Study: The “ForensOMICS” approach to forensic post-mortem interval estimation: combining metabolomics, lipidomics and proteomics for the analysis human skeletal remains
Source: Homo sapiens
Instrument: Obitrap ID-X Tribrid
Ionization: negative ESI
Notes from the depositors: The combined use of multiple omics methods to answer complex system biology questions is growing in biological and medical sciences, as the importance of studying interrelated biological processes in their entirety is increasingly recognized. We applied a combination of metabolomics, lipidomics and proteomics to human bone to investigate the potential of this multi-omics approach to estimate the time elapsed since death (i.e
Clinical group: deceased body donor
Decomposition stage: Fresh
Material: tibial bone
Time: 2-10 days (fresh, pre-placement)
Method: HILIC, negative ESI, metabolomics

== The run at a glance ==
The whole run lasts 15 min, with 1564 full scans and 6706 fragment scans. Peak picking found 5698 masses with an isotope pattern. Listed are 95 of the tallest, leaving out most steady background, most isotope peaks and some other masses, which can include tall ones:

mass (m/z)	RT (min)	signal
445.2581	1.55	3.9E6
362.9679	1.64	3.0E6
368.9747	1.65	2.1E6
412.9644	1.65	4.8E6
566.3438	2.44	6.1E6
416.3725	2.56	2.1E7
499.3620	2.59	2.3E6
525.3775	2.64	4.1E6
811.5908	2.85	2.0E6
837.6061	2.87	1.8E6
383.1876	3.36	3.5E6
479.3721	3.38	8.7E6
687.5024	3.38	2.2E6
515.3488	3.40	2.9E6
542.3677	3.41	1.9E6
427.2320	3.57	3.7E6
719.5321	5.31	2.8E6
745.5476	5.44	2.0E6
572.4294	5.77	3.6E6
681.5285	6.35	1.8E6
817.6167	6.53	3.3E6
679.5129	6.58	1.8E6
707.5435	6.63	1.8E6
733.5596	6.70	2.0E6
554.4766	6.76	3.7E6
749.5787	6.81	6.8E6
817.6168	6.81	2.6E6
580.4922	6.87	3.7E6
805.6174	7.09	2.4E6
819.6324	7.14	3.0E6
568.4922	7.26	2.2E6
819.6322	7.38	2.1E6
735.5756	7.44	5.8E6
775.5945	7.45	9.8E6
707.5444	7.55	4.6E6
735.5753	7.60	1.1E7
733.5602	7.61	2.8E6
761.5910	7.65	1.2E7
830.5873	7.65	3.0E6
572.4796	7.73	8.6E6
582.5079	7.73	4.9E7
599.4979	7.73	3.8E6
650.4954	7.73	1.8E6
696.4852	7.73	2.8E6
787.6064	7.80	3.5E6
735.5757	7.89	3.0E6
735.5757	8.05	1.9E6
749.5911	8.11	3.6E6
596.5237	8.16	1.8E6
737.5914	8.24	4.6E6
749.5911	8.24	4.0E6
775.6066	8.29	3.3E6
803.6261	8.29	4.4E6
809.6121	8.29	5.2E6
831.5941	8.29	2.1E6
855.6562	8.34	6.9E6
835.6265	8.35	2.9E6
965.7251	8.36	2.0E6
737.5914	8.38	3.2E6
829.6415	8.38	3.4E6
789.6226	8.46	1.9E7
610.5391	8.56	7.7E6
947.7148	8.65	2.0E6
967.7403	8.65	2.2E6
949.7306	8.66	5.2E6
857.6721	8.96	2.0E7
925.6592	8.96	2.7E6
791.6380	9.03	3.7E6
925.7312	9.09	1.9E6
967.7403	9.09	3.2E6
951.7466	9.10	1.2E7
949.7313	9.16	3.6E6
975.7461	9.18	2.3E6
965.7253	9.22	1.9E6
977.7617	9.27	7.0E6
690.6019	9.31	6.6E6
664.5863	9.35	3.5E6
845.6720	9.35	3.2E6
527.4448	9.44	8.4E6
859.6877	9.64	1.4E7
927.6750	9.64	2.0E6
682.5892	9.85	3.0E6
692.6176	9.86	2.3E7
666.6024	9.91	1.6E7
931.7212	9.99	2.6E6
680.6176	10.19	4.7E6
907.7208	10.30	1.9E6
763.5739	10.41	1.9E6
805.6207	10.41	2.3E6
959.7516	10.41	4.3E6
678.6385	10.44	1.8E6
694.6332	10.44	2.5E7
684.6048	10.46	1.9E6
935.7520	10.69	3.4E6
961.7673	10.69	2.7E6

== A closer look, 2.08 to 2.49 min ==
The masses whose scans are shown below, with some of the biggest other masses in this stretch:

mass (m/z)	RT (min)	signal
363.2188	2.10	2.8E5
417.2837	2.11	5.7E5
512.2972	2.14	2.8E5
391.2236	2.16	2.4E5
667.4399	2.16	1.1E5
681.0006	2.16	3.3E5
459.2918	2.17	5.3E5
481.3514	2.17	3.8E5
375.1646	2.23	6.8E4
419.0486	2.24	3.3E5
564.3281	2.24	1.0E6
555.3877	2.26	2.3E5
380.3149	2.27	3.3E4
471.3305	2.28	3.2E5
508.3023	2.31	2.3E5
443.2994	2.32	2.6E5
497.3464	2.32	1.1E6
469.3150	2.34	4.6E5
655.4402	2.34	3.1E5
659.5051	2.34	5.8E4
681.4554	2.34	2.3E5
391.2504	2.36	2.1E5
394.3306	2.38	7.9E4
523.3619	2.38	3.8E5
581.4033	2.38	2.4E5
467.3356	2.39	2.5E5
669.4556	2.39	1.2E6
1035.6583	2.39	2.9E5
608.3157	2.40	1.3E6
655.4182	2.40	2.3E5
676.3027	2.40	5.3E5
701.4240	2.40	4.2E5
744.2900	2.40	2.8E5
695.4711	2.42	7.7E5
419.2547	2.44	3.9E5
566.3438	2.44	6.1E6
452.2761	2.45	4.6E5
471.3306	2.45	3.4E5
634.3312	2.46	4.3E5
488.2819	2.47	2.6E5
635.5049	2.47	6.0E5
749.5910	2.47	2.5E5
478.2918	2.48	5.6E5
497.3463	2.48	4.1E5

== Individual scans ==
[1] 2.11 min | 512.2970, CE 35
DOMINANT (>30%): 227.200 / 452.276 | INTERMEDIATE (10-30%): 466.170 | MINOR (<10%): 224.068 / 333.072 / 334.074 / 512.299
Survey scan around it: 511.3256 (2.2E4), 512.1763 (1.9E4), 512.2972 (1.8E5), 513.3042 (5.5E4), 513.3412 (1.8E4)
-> lysophosphatidylcholine; LPC 14:0; C22H46NO7P; [M+HCOO]-.
Peak assignments: m/z 512.299 C23H47NO9P- (precursor) | m/z 452.276 C21H43NO7P- (C2H4O2 lost) | m/z 227.200 C14H27O2- | m/z 224.068 C7H15NO5P-

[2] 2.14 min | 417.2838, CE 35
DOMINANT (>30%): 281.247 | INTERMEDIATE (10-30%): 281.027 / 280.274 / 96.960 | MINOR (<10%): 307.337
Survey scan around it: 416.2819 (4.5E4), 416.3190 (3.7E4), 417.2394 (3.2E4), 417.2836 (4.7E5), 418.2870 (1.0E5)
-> Tentative formulas, best first: C22H41O7- 0.53. If right, neutral C22H42O7, [M-H]-.

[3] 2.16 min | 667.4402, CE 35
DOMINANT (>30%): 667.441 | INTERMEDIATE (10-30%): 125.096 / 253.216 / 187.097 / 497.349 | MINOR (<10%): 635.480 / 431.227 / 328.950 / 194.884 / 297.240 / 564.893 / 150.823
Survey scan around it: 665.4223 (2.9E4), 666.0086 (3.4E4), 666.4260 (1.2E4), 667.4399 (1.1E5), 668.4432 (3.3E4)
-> Best ion formula, uncertain: C37H63O10-.
Peak assignments: m/z 667.441 C37H63O10- (precursor) | m/z 497.349 C28H49O7- | m/z 431.227 C21H35O9- | m/z 297.240 C18H33O3- | m/z 253.216 C16H29O2- | m/z 187.097 C9H15O4- | m/z 125.096 C8H13O-

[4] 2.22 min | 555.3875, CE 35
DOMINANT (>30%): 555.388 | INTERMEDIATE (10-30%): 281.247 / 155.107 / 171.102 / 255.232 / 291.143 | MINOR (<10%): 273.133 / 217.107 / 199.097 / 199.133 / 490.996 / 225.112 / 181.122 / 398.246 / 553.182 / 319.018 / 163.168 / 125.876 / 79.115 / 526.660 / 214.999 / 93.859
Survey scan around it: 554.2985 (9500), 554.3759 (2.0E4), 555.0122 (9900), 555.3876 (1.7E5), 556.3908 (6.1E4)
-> Composition C31H55O8-; not identified further. Confidence 0.99.
Peak assignments: m/z 555.388 C31H55O8- (precursor) | m/z 291.143 C13H23O7- | m/z 281.247 C18H33O2- | m/z 273.133 C13H21O6- | m/z 255.232 C16H31O2- | m/z 225.112 C12H17O4- | m/z 217.107 C10H17O5- | m/z 199.133 C11H19O3- | m/z 199.097 C10H15O4- | m/z 181.122 C11H17O2- | m/z 171.102 C9H15O3- | m/z 155.107 C9H15O2-

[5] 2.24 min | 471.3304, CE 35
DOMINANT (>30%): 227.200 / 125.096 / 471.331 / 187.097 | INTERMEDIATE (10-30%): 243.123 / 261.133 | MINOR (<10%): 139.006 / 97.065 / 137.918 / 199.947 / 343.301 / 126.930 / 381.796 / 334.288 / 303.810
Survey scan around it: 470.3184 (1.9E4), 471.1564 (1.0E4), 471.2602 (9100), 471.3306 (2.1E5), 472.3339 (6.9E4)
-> Composition C26H47O7-; not identified further. Confidence 0.99. Class: Glycerolipids.
Peak assignments: m/z 471.331 C26H47O7- (precursor) | m/z 343.301 C24H39O- | m/z 261.133 C12H21O6- | m/z 243.123 C12H19O5- | m/z 227.200 C14H27O2- | m/z 187.097 C9H15O4- | m/z 125.096 C8H13O- | m/z 97.065 C6H9O-

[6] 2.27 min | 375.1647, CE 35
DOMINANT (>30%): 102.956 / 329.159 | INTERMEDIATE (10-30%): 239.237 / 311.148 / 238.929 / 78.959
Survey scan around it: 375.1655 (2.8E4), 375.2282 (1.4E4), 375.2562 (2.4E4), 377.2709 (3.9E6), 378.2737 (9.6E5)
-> Best ion formula, uncertain: C17H27O9-. A better scan would help confirm this. Much of the strong signal is not assigned to this ion. The spectrum may be mixed.

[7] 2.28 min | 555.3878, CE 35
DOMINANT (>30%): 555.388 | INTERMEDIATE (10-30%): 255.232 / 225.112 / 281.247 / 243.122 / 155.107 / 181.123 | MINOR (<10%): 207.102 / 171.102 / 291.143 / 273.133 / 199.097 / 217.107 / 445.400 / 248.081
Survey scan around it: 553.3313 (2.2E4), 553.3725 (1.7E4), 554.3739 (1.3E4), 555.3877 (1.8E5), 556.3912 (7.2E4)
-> Best ion formula, uncertain: C31H55O8-.
Peak assignments: m/z 555.388 C31H55O8- (precursor) | m/z 291.143 C13H23O7- | m/z 281.247 C18H33O2- | m/z 273.133 C13H21O6- | m/z 255.232 C16H31O2- | m/z 243.122 C12H19O5- | m/z 225.112 C12H17O4- | m/z 217.107 C10H17O5- | m/z 207.102 C12H15O3- | m/z 199.097 C10H15O4- | m/z 181.123 C11H17O2- | m/z 171.102 C9H15O3- | m/z 155.107 C9H15O2-

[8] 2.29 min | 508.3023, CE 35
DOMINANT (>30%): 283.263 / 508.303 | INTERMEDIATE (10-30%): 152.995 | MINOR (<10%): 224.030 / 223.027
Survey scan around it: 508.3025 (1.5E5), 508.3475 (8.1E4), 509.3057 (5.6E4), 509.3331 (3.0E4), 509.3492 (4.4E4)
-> C24H47NO8P-; most likely C24H48NO8P as [M-H]-. No structure assigned. Confidence 0.95. Class: Glycerophospholipids.
Peak assignments: m/z 508.303 C24H47NO8P- (precursor) | m/z 283.263 C18H35O2- | m/z 224.030 C6H11NO6P- | m/z 152.995 C3H6O5P-
Ranked candidates for C24H48NO8P [M-H]-: CCCCCCCCCCCCCCCCCC(=O)OCC(O)COP(=O)(O)OCCNC=O (in silico): 0.20 | CCCCCCCCCCCCCCCCCC(=O)OCC(COP(=O)(O)OCCN)OC=O: 0.04 | none of these: 0.76

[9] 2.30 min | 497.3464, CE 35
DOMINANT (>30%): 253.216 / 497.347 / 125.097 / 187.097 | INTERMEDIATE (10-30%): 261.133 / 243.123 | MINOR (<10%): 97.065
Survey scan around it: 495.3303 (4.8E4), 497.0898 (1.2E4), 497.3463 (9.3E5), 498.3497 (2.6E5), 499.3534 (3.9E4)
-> Composition C28H49O7-; not identified further. Confidence 0.99. Class: Glycerolipids.
Peak assignments: m/z 497.347 C28H49O7- (precursor) | m/z 261.133 C12H21O6- | m/z 253.216 C16H29O2- | m/z 243.123 C12H19O5- | m/z 187.097 C9H15O4- | m/z 125.097 C8H13O- | m/z 97.065 C6H9O-

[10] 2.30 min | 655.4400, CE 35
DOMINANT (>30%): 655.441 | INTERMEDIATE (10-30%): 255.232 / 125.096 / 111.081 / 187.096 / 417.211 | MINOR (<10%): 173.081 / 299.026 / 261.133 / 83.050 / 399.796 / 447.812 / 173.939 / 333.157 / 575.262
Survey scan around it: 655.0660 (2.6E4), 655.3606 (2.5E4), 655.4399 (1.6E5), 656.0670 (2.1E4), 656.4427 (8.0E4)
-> Best ion formula, uncertain: C36H63O10-.
Peak assignments: m/z 655.441 C36H63O10- (precursor) | m/z 417.211 C20H33O9- | m/z 261.133 C12H21O6- | m/z 255.232 C16H31O2- | m/z 187.096 C9H15O4- | m/z 173.081 C8H13O4- | m/z 125.096 C8H13O- | m/z 111.081 C7H11O- | m/z 83.050 C5H7O-

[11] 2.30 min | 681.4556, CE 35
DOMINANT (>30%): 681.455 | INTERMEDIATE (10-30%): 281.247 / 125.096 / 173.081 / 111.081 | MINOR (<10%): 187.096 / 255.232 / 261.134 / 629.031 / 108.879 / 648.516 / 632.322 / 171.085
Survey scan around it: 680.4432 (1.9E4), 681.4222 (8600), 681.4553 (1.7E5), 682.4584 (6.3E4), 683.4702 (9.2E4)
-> Best ion formula, uncertain: C38H65O10-.
Peak assignments: m/z 681.455 C38H65O10- (precursor) | m/z 281.247 C18H33O2- | m/z 261.134 C12H21O6- | m/z 255.232 C16H31O2- | m/z 187.096 C9H15O4- | m/z 173.081 C8H13O4- | m/z 125.096 C8H13O- | m/z 111.081 C7H11O-

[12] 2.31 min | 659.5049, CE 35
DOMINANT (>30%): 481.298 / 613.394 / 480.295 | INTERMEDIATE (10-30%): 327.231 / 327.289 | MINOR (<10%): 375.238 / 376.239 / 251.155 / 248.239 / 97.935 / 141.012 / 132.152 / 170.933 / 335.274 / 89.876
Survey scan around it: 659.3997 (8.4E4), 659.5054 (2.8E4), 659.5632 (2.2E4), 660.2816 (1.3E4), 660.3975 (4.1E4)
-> Best ion formula, uncertain: C36H72N2O6P-. Much of the strong signal is not assigned to this ion. The spectrum may be mixed.

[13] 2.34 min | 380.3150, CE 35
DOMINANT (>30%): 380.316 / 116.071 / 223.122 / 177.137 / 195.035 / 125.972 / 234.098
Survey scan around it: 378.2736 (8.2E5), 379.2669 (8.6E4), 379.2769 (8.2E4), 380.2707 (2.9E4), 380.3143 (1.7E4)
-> Composition C23H42NO3-; not identified further. A better scan would help confirm this. The spectrum may be mixed.

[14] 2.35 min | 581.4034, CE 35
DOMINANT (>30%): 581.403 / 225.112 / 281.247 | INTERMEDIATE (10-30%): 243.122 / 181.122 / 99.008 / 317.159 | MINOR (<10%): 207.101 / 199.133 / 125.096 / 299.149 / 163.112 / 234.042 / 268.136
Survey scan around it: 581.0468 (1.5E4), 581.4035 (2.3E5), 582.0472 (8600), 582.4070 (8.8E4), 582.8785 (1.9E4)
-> C33H57O8-; most likely C33H58O8 as [M-H]-. No structure assigned. Confidence 0.99.
Peak assignments: m/z 581.403 C33H57O8- (precursor) | m/z 317.159 C15H25O7- | m/z 299.149 C15H23O6- | m/z 281.247 C18H33O2- | m/z 243.122 C12H19O5- | m/z 225.112 C12H17O4- | m/z 207.101 C12H15O3- | m/z 199.133 C11H19O3- | m/z 181.122 C11H17O2- | m/z 163.112 C11H15O- | m/z 125.096 C8H13O- | m/z 99.008 C4H3O3-

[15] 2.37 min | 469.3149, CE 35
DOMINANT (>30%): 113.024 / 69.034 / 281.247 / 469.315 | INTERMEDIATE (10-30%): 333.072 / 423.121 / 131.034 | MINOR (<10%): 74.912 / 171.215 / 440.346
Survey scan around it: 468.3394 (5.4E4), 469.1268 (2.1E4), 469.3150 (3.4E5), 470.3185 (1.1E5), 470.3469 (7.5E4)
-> Best ion formula, uncertain: C26H45O7-.
Peak assignments: m/z 469.315 C26H45O7- (precursor) | m/z 281.247 C18H33O2- | m/z 131.034 C5H7O4- | m/z 113.024 C5H5O3- | m/z 69.034 C4H5O-

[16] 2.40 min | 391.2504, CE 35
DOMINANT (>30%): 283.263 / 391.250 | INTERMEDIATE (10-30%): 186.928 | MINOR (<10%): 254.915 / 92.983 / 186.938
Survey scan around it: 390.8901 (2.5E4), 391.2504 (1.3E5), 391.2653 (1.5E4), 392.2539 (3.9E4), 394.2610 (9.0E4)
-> C20H39O5S-; most likely C20H40O5S as [M-H]-. No structure assigned. Confidence 0.74.
Peak assignments: m/z 391.250 C20H39O5S- (precursor) | m/z 283.263 C18H35O2-
Ranked candidates for C20H40O5S [M-H]-: 2-octadecanoyloxyethanesulfonic acid, CCCCCCCCCCCCCCCCCC(=O)OCCS(=O)(=O)O: 0.31 | none of these: 0.69

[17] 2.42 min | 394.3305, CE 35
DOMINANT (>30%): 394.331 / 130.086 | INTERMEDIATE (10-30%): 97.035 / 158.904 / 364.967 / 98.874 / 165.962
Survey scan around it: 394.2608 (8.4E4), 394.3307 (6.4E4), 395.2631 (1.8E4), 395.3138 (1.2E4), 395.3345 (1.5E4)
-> Best ion formula, uncertain: C24H44NO3-. A better scan would help confirm this. The spectrum may be mixed.

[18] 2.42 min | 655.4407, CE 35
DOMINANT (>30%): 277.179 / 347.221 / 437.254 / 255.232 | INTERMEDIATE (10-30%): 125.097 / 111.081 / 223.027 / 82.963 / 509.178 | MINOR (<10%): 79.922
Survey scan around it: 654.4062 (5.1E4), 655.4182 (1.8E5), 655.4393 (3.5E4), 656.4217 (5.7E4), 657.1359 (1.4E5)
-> Best ion formula, uncertain: C36H63O10-. The spectrum may be mixed.
Peak assignments: m/z 437.254 C24H37O7- | m/z 347.221 C21H31O4- | m/z 277.179 C17H25O3- | m/z 255.232 C16H31O2- | m/z 125.097 C8H13O- | m/z 111.081 C7H11O-

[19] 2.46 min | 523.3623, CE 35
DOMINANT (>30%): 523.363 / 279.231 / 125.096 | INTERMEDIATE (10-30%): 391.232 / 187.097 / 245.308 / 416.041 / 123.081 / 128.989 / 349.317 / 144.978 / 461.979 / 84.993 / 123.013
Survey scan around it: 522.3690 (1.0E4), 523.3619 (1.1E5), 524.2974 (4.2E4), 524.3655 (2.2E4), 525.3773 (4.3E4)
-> Composition C30H51O7-; not identified further. Confidence 0.97. Class: Glycerolipids. A better scan would help confirm this.
Peak assignments: m/z 523.363 C30H51O7- (precursor) | m/z 279.231 C18H31O2- | m/z 187.097 C9H15O4- | m/z 144.978 C4HO6- | m/z 125.096 C8H13O- | m/z 123.081 C8H11O- | m/z 84.993 C3HO3-

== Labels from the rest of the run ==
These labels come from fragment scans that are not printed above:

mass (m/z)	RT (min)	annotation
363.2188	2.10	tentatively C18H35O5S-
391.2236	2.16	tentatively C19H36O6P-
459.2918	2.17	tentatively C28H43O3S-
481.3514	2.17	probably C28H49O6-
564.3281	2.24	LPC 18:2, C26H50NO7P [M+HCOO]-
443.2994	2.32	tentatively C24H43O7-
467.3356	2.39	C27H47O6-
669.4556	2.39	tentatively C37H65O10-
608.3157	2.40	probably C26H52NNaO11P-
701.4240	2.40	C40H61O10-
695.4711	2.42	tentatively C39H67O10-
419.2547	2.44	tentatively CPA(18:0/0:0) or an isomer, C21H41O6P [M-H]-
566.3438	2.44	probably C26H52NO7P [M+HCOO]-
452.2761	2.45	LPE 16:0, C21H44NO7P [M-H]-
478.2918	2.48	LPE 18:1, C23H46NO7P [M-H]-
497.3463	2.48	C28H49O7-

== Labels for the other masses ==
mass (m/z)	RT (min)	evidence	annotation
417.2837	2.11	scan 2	unlabelled
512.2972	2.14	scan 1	LPC 14:0, C22H46NO7P [M+HCOO]-
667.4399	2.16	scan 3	tentatively C37H63O10-
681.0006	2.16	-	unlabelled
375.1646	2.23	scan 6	tentatively C17H27O9- (the spectrum may be mixed)
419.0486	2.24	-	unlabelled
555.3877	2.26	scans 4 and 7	C31H55O8-
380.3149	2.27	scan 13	probably C23H42NO3- (the spectrum may be mixed)
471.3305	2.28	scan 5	C26H47O7-
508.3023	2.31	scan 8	probably C24H48NO8P [M-H]-
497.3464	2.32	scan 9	C28H49O7-
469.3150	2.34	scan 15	tentatively C26H45O7-
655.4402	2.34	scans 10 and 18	tentatively C36H63O10-
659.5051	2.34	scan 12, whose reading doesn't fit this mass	unlabelled
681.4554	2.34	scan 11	tentatively C38H65O10-
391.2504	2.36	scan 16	probably C20H40O5S [M-H]-
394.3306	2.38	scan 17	tentatively C24H44NO3- (the spectrum may be mixed)
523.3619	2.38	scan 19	probably C30H51O7-
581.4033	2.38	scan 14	probably C33H58O8 [M-H]-
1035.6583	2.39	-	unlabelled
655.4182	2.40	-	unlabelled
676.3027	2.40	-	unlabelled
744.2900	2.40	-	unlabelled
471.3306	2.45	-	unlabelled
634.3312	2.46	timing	probably [M+HCOO+HCOONa]- of the molecule that gives 566.3438 (C26H52NO7P)
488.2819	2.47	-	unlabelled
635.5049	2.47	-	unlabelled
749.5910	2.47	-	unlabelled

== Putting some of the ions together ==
- At 2.44 min, 2 masses probably come from one molecule, C26H52NO7P: 566.3438 [M+HCOO]- and 634.3312 [M+HCOO+HCOONa]-.